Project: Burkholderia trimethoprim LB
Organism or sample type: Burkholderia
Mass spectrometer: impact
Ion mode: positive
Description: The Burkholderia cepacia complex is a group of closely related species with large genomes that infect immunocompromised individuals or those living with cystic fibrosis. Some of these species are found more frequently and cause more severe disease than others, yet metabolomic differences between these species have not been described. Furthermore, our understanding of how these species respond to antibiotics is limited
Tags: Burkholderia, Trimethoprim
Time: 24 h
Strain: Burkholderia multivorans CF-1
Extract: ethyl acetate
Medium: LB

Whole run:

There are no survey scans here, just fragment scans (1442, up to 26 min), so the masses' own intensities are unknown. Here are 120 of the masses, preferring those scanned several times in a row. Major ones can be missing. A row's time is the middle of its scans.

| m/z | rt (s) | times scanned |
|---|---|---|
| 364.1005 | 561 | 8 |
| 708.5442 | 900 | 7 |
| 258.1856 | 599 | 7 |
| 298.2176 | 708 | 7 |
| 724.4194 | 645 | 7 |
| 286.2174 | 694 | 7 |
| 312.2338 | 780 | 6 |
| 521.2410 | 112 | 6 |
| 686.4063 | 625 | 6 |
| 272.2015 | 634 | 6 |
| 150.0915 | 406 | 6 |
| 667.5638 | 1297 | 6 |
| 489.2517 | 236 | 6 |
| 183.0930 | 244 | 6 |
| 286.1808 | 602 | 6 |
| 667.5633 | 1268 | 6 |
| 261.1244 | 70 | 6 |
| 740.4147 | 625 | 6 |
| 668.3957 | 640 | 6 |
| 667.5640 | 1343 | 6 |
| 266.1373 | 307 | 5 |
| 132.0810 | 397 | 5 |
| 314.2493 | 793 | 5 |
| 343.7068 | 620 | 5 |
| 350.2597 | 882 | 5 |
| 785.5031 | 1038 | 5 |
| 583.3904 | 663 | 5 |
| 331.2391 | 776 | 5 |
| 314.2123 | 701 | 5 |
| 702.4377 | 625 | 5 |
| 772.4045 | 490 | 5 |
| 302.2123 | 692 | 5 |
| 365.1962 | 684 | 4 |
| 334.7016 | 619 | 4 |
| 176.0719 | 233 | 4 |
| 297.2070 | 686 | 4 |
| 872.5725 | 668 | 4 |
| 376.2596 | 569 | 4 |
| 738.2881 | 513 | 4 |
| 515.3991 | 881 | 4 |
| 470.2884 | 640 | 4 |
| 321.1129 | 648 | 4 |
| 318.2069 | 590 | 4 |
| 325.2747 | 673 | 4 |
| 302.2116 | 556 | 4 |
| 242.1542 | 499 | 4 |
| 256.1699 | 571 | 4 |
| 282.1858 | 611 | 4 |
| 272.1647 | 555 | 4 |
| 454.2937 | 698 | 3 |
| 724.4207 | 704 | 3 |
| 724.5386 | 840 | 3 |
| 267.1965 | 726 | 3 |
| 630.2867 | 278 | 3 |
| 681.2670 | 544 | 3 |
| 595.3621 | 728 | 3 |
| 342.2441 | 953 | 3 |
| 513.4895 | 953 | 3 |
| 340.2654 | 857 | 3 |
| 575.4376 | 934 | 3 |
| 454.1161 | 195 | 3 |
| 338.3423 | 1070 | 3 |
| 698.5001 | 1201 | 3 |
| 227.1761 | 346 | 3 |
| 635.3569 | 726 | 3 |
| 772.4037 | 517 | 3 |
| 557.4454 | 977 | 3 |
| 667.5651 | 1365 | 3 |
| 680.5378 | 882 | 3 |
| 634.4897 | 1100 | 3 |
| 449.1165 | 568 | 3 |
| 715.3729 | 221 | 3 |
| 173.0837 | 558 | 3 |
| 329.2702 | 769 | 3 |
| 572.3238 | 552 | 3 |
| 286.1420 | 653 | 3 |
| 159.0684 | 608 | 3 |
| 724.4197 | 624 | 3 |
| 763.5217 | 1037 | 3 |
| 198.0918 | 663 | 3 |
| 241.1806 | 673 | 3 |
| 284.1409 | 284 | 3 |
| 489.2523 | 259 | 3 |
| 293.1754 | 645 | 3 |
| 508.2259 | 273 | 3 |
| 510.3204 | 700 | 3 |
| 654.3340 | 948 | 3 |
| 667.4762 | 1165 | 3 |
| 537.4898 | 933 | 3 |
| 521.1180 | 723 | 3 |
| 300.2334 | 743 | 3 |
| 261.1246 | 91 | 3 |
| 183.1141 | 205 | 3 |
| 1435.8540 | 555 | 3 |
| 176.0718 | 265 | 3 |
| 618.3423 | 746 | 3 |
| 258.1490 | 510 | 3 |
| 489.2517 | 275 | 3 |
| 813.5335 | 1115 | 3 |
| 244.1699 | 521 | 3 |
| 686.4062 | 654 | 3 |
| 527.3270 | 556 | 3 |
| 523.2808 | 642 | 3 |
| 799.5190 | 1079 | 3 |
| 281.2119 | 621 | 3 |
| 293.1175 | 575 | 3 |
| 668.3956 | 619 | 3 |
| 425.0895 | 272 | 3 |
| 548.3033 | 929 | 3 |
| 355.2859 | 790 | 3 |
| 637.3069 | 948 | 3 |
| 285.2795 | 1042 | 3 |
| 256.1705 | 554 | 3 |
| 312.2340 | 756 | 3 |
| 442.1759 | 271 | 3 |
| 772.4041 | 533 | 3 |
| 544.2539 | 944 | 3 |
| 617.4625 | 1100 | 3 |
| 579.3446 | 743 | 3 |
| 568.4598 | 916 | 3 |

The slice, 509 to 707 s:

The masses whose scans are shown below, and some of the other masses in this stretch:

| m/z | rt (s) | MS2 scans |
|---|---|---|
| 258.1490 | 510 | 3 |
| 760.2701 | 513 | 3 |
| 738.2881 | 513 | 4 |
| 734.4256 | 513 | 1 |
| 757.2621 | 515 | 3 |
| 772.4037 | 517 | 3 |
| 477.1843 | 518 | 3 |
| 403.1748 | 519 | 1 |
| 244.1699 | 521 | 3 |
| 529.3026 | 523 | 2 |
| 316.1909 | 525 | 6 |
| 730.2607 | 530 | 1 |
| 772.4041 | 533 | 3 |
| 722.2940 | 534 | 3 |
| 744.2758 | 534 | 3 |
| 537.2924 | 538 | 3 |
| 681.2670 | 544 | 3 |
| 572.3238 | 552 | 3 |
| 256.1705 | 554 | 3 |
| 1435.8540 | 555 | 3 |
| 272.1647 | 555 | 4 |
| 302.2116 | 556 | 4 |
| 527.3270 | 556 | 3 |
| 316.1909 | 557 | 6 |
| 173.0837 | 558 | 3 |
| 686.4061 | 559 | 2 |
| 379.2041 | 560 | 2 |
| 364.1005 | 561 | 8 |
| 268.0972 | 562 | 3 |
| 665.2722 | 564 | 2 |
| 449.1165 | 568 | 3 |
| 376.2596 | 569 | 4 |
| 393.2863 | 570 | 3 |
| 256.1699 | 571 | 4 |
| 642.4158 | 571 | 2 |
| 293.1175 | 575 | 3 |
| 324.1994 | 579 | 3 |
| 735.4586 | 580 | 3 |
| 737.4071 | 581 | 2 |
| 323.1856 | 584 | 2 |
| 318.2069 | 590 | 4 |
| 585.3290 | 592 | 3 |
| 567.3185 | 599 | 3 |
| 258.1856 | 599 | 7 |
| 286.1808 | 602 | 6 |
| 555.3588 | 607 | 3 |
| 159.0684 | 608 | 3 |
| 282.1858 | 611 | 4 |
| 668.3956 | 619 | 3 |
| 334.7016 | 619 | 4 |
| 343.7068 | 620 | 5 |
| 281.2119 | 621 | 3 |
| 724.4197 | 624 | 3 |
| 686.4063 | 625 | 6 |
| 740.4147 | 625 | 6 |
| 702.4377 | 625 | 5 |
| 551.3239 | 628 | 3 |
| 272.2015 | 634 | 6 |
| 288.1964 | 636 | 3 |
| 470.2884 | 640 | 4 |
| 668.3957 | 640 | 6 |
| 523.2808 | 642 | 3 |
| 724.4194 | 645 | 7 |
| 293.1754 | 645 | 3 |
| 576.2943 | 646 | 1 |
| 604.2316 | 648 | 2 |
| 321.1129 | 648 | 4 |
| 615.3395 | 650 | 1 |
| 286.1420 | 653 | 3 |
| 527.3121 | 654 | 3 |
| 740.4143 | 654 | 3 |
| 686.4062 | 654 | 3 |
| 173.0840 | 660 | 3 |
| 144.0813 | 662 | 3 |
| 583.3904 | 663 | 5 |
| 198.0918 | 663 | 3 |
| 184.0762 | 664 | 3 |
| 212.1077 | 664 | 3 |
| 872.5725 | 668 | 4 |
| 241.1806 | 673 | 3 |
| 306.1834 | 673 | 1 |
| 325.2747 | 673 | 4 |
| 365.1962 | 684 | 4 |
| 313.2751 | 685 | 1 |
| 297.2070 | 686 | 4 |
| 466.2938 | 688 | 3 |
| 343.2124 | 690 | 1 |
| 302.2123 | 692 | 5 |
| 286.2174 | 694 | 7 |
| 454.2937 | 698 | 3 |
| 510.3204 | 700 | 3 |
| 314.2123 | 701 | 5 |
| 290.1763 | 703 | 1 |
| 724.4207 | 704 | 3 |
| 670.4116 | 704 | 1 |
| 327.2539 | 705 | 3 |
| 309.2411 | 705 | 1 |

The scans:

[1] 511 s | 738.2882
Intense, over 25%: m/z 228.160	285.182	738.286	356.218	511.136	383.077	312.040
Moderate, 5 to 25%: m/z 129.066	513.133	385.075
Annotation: Tentative formulas, best first: C37H44N3O13+, score 0.24.

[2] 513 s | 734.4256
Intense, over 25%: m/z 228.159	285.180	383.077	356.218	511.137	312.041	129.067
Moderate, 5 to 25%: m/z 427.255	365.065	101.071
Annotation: Low-mass fragments fit 101.071 C4H9N2O+.

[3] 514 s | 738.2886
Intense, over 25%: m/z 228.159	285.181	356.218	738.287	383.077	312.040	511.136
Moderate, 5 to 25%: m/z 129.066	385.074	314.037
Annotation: Tentative formulas, best first: C38H48N3O8S2+, score 0.28.

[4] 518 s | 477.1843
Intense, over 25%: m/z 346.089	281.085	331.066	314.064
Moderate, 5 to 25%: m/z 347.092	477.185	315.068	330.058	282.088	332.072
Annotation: Tentative formulas, best first: C18H29N4O11+, score 0.15.

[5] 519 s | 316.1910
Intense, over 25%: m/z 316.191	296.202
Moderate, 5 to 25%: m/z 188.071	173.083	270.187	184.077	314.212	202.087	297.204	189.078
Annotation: Ion C19H26NO3+, likely [M+H]+ of C19H25NO3; structure open.
Peak formulas, by exact mass:
- 316.191 precursor
- 270.187 C18H24NO+ (loss of CH2O2)
- 202.087 C12H12NO2+ (loss of C7H14O)
- 188.071 C11H10NO2+ (loss of C8H16O)
- 184.077 C12H10NO+ (loss of C7H16O2)

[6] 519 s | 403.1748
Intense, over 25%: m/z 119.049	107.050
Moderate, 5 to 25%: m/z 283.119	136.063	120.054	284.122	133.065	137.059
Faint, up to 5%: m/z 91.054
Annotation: Ion C22H27O7+, likely [M+H]+ of C22H26O7; structure open.
Peak formulas, by exact mass:
- 283.119 C14H19O6+ (loss of C8H8O)
- 137.059 C8H9O2+
- 133.065 C9H9O+
- 119.049 C8H7O+
- 107.050 C7H7O+
- 91.054 C7H7+

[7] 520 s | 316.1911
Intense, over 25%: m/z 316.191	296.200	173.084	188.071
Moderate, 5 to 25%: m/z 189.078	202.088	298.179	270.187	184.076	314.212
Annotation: Precursor loses H2O to 298.179, CH2O2 to 270.187.

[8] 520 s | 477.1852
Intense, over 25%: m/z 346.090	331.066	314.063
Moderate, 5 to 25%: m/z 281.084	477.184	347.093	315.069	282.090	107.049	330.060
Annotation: Tentative formulas, best first: C18H29N4O11+, score 0.13.

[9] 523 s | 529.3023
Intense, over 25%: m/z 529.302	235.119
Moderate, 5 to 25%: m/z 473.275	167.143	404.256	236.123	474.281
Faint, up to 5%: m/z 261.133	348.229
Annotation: Tentative formulas, best first: C27H45O10+, score 0.17.

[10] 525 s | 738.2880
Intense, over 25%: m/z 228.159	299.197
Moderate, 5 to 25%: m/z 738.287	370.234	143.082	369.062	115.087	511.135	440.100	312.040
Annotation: Low-mass fragments fit 115.087 C5H11N2O+.

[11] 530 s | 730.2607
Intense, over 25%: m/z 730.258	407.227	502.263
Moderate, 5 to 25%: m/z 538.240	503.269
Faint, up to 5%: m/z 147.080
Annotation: Tentative formulas, best first: C32H44NO18+, score 0.28.

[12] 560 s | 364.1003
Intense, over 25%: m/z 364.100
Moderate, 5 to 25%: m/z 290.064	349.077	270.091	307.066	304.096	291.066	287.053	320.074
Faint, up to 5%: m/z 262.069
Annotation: Ion C21H18NO3S+, likely [M+H]+ of C21H17NO3S; structure open.
Peak formulas, by exact mass:
- 364.100 precursor
- 320.074 C19H14NO2S+ (loss of C2H4O)
- 304.096 C19H14NO3+ (loss of C2H4S)
- 290.064 C18H12NOS+ (loss of C3H6O2)
- 287.053 C19H11OS+ (loss of C2H7NO2)
- 270.091 C19H12NO+ (loss of C2H6O2S)
- 262.069 C17H12NS+ (loss of C4H6O3)

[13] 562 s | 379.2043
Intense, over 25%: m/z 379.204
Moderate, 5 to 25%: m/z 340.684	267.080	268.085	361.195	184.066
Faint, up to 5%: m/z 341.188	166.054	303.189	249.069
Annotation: Tentative composition C20H31N2O3S+. A better scan would help confirm this.
Peak formulas, by exact mass:
- 379.204 precursor
- 361.195 C20H29N2O2S+ (loss of H2O)
- 341.188 C17H29N2O3S+ (loss of C3H2)
- 303.189 C18H27N2S+ (loss of C2H4O3)
- 267.080 C12H15N2O3S+ (loss of C8H16)
- 249.069 C12H13N2O2S+ (loss of C8H18O)
- 166.054 C5H12NO3S+

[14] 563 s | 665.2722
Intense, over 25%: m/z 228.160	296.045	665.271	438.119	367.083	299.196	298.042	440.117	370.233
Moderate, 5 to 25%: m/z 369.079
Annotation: Tentative formulas, best first: C35H41N2O11+, score 0.19.

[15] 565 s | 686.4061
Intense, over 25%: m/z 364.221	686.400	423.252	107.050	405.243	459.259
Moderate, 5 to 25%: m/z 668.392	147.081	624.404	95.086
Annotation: Precursor loses H2O to 668.392. Tentative formulas, best first: C35H61NO10P+, score 0.49.

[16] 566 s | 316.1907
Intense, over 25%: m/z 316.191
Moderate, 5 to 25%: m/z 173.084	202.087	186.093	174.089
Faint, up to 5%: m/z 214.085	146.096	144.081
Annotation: Ion C19H26NO3+, likely [M+H]+ of C19H25NO3; structure open. Class: Quinolines and derivatives.
Peak formulas, by exact mass:
- 316.191 precursor
- 214.085 C13H12NO2+ (loss of C6H14O)
- 202.087 C12H12NO2+ (loss of C7H14O)
- 186.093 C12H12NO+ (loss of C7H14O2)
- 146.096 C10H12N+ (loss of C9H14O3)
- 144.081 C10H10N+ (loss of C9H16O3)

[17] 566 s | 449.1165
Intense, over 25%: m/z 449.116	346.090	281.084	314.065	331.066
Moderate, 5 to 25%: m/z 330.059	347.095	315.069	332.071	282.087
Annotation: Tentative composition C24H21N2O5S+.
Peak formulas, by exact mass:
- 449.116 precursor
- 331.066 C17H15O5S+ (loss of C7H6N2)
- 314.065 C20H12NOS+ (loss of C4H9NO4)

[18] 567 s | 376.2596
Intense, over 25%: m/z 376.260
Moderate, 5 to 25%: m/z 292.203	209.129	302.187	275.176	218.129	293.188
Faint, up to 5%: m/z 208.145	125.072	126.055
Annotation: Likely CC(C)(C)C(=O)Nc1cc(NC(=O)C(C)(C)C)cc(NC(=O)C(C)(C)C)c1 (C21H33N3O3, [M+H]+).
Peak formulas, by exact mass:
- 376.260 precursor
- 302.187 C17H24N3O2+ (loss of C4H10O)
- 292.203 C16H26N3O2+ (loss of C5H8O)
- 275.176 C16H23N2O2+ (loss of C5H11NO)
- 218.129 C12H16N3O+ (loss of C9H18O2)
- 209.129 C11H17N2O2+ (loss of C10H17NO)
- 208.145 C11H18N3O+ (loss of C10H16O2)
- 126.055 C6H8NO2+
- 125.072 C6H9N2O+
Candidates for C21H33N3O3 [M+H]+, with the chance of each:
- CC(C)(C)C(=O)Nc1cc(NC(=O)C(C)(C)C)cc(NC(=O)C(C)(C)C)c1: 71%
- something else: 29%

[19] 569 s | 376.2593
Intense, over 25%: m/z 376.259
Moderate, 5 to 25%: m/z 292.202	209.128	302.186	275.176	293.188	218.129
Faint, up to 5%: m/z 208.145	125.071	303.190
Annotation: Likely CC(C)(C)C(=O)Nc1cc(NC(=O)C(C)(C)C)cc(NC(=O)C(C)(C)C)c1 (C21H33N3O3, [M+H]+). Class: Benzene and substituted derivatives.
Peak formulas, by exact mass:
- 376.259 precursor
- 302.186 C17H24N3O2+ (loss of C4H10O)
- 293.188 C16H25N2O3+ (loss of C5H9N)
- 292.202 C16H26N3O2+ (loss of C5H8O)
- 275.176 C16H23N2O2+ (loss of C5H11NO)
- 218.129 C12H16N3O+ (loss of C9H18O2)
- 209.128 C11H17N2O2+ (loss of C10H17NO)
- 208.145 C11H18N3O+ (loss of C10H16O2)
- 125.071 C6H9N2O+
Candidates for C21H33N3O3 [M+H]+, with the chance of each:
- CC(C)(C)C(=O)Nc1cc(NC(=O)C(C)(C)C)cc(NC(=O)C(C)(C)C)c1: 71%
- something else: 29%

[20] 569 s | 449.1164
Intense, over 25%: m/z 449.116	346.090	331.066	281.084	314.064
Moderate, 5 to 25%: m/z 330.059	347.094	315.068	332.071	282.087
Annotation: Tentative composition C24H21N2O5S+.
Peak formulas, by exact mass:
- 449.116 precursor
- 331.066 C17H15O5S+ (loss of C7H6N2)

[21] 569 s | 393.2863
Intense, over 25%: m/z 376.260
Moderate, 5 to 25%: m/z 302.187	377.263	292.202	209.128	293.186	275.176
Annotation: Elutes with scan 18, and together they fit one molecule, C21H33N3O3, as [M+H]+ there and [M+NH4]+ here. Tentatively CC(C)(C)C(=O)Nc1cc(NC(=O)C(C)(C)C)cc(NC(=O)C(C)(C)C)c1 or a related isomer (C21H33N3O3, [M+NH4]+). Class: Benzene and substituted derivatives.
Peak formulas, by exact mass:
- 376.260 C21H34N3O3+ (loss of NH3)
- 293.186 C16H25N2O3+ (loss of C5H12N2)
- 292.202 C16H26N3O2+ (loss of C5H11NO)
- 275.176 C16H23N2O2+ (loss of C5H14N2O)
- 209.128 C11H17N2O2+ (loss of C10H20N2O)
Candidates for C21H33N3O3 [M+NH4]+, with the chance of each:
- CC(C)(C)C(=O)Nc1cc(NC(=O)C(C)(C)C)cc(NC(=O)C(C)(C)C)c1: 43%
- N-[3,5-bis(2-methylbutanoylamino)phenyl]-2-methylbutanamide, CCC(C)C(=O)Nc1cc(NC(=O)C(C)CC)cc(NC(=O)C(C)CC)c1: 5%
- something else: 52%

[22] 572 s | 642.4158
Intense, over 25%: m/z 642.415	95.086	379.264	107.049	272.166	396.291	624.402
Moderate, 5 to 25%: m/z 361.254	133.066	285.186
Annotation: Precursor loses H2O to 624.402. Tentative formulas, best first: C34H61NO8P+, score 0.71; C41H56NO5+, score 0.24. Top candidate: [M+H]+ of C34H60NO8P. If C34H61NO8P+: peaks explained: 624.402 C34H59NO7P+, 396.291 C19H43NO5P+, 379.264 C19H40O5P+, 285.186 C19H25O2+, 272.166 C17H22NO2+, 133.066 C9H9O+, 107.049 C7H7O+, 95.086 C7H11+.

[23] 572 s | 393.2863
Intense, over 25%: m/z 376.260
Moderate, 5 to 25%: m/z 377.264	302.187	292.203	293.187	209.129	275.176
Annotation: Elutes with scan 18, and the two masses fit one molecule, C21H33N3O3, as [M+H]+ there and [M+NH4]+ here. Tentatively CC(C)(C)C(=O)Nc1cc(NC(=O)C(C)(C)C)cc(NC(=O)C(C)(C)C)c1 or a related isomer (C21H33N3O3, [M+NH4]+). Class: Benzene and substituted derivatives.
Peak formulas, by exact mass:
- 376.260 C21H34N3O3+ (loss of NH3)
- 293.187 C16H25N2O3+ (loss of C5H12N2)
- 292.203 C16H26N3O2+ (loss of C5H11NO)
- 275.176 C16H23N2O2+ (loss of C5H14N2O)
- 209.129 C11H17N2O2+ (loss of C10H20N2O)
Candidates for C21H33N3O3 [M+NH4]+, with the chance of each:
- CC(C)(C)C(=O)Nc1cc(NC(=O)C(C)(C)C)cc(NC(=O)C(C)(C)C)c1: 43%
- N-[3,5-bis(2-methylbutanoylamino)phenyl]-2-methylbutanamide, CCC(C)C(=O)Nc1cc(NC(=O)C(C)CC)cc(NC(=O)C(C)CC)c1: 5%
- something else: 52%

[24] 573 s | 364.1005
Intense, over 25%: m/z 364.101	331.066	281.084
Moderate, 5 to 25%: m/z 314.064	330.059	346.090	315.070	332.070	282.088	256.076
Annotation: Ion C21H18NO3S+, likely [M+H]+ of C21H17NO3S; structure open.
Peak formulas, by exact mass:
- 364.101 precursor
- 346.090 C21H16NO2S+ (loss of H2O)
- 330.059 C20H12NO2S+
- 314.064 C20H12NOS+
- 256.076 C18H10NO+ (loss of C3H8O2S)

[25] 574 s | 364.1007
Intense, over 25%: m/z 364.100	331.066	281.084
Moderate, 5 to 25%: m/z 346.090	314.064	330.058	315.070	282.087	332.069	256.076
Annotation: Ion C21H18NO3S+, likely [M+H]+ of C21H17NO3S; structure open.
Peak formulas, by exact mass:
- 364.100 precursor
- 346.090 C21H16NO2S+ (loss of H2O)
- 330.058 C20H12NO2S+
- 314.064 C20H12NOS+
- 256.076 C18H10NO+ (loss of C3H8O2S)

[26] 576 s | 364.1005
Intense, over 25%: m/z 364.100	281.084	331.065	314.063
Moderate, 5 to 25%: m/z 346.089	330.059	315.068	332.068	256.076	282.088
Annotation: Ion C21H18NO3S+, likely [M+H]+ of C21H17NO3S; structure open.
Peak formulas, by exact mass:
- 364.100 precursor
- 346.089 C21H16NO2S+ (loss of H2O)
- 330.059 C20H12NO2S+
- 314.063 C20H12NOS+
- 256.076 C18H10NO+ (loss of C3H8O2S)

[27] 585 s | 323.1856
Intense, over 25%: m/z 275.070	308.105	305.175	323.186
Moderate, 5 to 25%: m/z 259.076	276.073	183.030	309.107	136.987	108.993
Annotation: Tentative composition C18H27O5+. Some main peaks are unassigned, so the spectrum may be mixed.

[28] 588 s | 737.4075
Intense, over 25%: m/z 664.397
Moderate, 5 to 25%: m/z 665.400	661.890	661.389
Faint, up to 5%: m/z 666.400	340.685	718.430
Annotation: Tentative formulas, best first: C46H57O8+, score 0.15.

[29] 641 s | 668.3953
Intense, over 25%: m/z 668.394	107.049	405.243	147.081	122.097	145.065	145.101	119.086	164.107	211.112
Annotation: Tentative formulas, best first: C35H59NO9P+, score 0.52; C42H54NO6+, score 0.19. Top candidate: [M+H]+ of C35H58NO9P. If C35H59NO9P+: fragment formulas: 405.243 C20H38O6P+, 164.107 C10H14NO+, 147.081 C10H11O+, 145.101 C11H13+, 145.065 C10H9O+, 122.097 C8H12N+, 119.086 C9H11+, 107.049 C7H7O+.

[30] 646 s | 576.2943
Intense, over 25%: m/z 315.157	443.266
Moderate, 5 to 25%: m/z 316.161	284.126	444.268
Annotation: Tentative formulas, best first: C27H47NO10P+, score 0.17.

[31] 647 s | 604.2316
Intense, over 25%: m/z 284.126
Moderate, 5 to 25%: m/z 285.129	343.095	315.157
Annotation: Tentative formulas, best first: C30H39NO10P+, score 0.10.

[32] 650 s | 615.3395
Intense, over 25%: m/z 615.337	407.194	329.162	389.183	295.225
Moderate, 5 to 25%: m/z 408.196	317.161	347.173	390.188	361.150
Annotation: Tentative formulas, best first: C31H51O12+, score 0.32.

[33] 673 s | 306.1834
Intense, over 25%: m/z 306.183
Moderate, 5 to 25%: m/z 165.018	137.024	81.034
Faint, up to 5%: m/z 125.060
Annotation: [M+Na]+ of C19H25NO; best candidate, uncertain: 3-methyl-2-[(E)-non-2-enyl]-1H-quinolin-4-one, CCCCCCC=CCc1[nH]c2ccccc2c(=O)c1C. This ion alone may not settle the call.
Peak formulas, by exact mass:
- 306.183 precursor
- 81.034 C5H5O+

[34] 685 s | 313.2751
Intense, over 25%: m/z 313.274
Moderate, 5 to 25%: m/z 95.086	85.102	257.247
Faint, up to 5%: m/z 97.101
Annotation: Ion formula C19H37O3+; adduct and structure open.
Peak formulas, by exact mass:
- 313.274 precursor
- 257.247 C16H33O2+ (loss of C3H4O)
- 97.101 C7H13+
- 95.086 C7H11+
- 85.102 C6H13+

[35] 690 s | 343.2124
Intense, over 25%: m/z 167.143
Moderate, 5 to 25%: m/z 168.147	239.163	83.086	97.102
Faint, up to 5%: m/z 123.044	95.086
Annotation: Tentative formulas, best first: C18H31O6+, score 0.70. If C18H31O6+: assigned ions: 239.163 C14H23O3+, 167.143 C11H19O+, 123.044 C7H7O2+, 97.102 C7H13+, 95.086 C7H11+, 83.086 C6H11+.

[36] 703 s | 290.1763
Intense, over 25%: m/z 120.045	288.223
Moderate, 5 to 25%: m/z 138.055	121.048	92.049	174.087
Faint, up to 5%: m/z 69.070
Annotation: Tentative composition C17H24NO3+.
Peak formulas, by exact mass:
- 138.055 C7H8NO2+ (loss of C10H16O)
- 120.045 C7H6NO+ (loss of C10H18O2)
- 92.049 C6H6N+ (loss of C11H18O3)
- 69.070 C5H9+

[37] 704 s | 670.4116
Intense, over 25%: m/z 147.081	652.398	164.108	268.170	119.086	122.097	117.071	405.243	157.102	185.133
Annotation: Precursor loses H2O to 652.398. Tentative formulas, best first: C35H61NO9P+, score 0.55; C42H56NO6+, score 0.40. Top candidate: [M+H]+ of C35H60NO9P. If C35H61NO9P+: assigned product ions: 652.398 C35H59NO8P+, 405.243 C20H38O6P+, 185.133 C14H17+, 164.108 C10H14NO+, 157.102 C12H13+, 147.081 C10H11O+, 122.097 C8H12N+, 119.086 C9H11+, 117.071 C9H9+.

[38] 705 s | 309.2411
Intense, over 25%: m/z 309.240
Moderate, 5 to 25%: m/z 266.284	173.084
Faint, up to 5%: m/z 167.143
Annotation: Tentative composition C19H33O3+. This ion alone may not settle the call.

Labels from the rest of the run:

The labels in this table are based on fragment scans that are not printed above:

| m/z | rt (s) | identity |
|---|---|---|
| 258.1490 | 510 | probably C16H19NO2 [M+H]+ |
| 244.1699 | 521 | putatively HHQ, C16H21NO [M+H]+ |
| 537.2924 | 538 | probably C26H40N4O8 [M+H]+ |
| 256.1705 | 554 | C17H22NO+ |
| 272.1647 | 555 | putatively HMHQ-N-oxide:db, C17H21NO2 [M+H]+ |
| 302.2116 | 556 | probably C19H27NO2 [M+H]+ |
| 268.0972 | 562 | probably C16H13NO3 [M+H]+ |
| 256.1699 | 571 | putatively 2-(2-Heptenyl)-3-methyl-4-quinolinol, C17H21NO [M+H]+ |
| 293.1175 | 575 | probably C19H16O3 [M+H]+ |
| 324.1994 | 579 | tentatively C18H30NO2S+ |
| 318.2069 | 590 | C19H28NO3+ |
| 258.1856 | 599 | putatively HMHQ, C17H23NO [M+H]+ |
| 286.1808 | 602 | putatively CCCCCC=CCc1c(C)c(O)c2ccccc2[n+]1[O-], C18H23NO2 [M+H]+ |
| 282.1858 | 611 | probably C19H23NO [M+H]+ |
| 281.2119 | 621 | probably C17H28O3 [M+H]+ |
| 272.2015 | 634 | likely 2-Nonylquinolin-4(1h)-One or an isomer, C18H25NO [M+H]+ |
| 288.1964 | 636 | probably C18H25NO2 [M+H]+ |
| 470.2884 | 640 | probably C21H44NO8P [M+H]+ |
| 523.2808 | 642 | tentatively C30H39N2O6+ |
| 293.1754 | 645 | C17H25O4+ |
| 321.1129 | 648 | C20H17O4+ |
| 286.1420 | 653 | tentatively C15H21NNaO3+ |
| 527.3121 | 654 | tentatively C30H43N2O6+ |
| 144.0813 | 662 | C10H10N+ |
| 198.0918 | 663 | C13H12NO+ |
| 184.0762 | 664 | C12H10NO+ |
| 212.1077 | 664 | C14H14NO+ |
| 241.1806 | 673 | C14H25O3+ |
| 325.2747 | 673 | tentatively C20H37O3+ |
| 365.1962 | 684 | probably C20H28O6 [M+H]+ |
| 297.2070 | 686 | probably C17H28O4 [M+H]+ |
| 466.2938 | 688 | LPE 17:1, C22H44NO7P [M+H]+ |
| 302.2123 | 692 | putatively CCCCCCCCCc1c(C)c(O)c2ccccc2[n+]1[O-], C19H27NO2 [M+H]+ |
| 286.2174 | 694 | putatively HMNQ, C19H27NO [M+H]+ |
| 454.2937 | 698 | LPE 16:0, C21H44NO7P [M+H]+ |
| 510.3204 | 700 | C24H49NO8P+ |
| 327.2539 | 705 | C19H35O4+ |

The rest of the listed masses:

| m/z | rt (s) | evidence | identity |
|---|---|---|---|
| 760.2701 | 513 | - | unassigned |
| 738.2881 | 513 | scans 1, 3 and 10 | unassigned |
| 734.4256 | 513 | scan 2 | unassigned |
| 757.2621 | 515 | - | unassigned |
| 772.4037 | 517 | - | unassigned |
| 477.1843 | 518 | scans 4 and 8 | unassigned |
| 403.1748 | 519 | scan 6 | probably C22H26O7 [M+H]+ |
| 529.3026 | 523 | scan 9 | unassigned |
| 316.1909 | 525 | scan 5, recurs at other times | probably C19H25NO3 [M+H]+ (perhaps background, or a peak's tail) |
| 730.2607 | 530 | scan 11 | unassigned |
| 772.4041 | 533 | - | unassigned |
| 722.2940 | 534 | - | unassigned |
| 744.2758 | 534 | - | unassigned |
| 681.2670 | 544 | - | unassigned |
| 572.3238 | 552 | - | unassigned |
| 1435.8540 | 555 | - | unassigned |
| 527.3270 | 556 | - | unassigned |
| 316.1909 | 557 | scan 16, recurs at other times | probably C19H25NO3 [M+H]+ (perhaps background, or a peak's tail) |
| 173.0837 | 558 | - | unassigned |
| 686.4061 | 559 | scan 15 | unassigned |
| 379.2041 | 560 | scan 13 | tentatively C20H31N2O3S+ |
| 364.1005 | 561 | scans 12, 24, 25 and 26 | probably C21H17NO3S [M+H]+ |
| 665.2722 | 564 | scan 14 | unassigned |
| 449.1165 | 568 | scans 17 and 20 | tentatively C24H21N2O5S+ |
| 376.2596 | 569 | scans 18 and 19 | likely CC(C)(C)C(=O)Nc1cc(NC(=O)C(C)(C)C)cc(NC(=O)C(C)(C)C)c1, C21H33N3O3 [M+H]+, usually a lab contaminant |
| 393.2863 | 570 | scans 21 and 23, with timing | probably [M+NH4]+ of the molecule that gives 376.2596 (C21H33N3O3), usually a lab contaminant |
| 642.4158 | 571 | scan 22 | unassigned |
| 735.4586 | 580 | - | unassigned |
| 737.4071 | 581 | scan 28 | unassigned |
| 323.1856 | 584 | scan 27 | tentatively C18H27O5+ (the spectrum may be mixed) |
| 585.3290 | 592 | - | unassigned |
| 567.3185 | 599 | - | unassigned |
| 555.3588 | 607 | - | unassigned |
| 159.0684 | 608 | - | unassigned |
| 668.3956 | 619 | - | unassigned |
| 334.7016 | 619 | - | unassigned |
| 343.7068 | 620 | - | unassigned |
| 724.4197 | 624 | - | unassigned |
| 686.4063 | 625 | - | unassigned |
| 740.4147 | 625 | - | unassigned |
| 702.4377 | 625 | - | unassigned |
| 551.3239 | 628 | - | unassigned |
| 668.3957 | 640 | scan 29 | unassigned |
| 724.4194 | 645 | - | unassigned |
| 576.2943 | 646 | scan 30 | unassigned |
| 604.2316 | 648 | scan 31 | unassigned |
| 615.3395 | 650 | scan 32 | unassigned |
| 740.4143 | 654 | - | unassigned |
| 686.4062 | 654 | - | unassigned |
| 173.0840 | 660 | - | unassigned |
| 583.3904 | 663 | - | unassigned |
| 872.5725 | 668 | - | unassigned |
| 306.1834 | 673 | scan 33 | tentatively 3-methyl-2-[(E)-non-2-enyl]-1H-quinolin-4-one, C19H25NO [M+Na]+ |
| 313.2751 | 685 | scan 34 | C19H37O3+ |
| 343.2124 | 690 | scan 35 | unassigned |
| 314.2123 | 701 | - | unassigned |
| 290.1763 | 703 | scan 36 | tentatively C17H24NO3+ |
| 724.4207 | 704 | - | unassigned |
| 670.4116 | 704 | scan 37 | unassigned |
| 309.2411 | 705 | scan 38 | tentatively C19H33O3+ |

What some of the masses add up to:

- At 569 s, 2 masses probably come from one molecule, likely CC(C)(C)C(=O)Nc1cc(NC(=O)C(C)(C)C)cc(NC(=O)C(C)(C)C)c1 (C21H33N3O3), usually a lab contaminant: 376.2596 [M+H]+ and 393.2863 [M+NH4]+.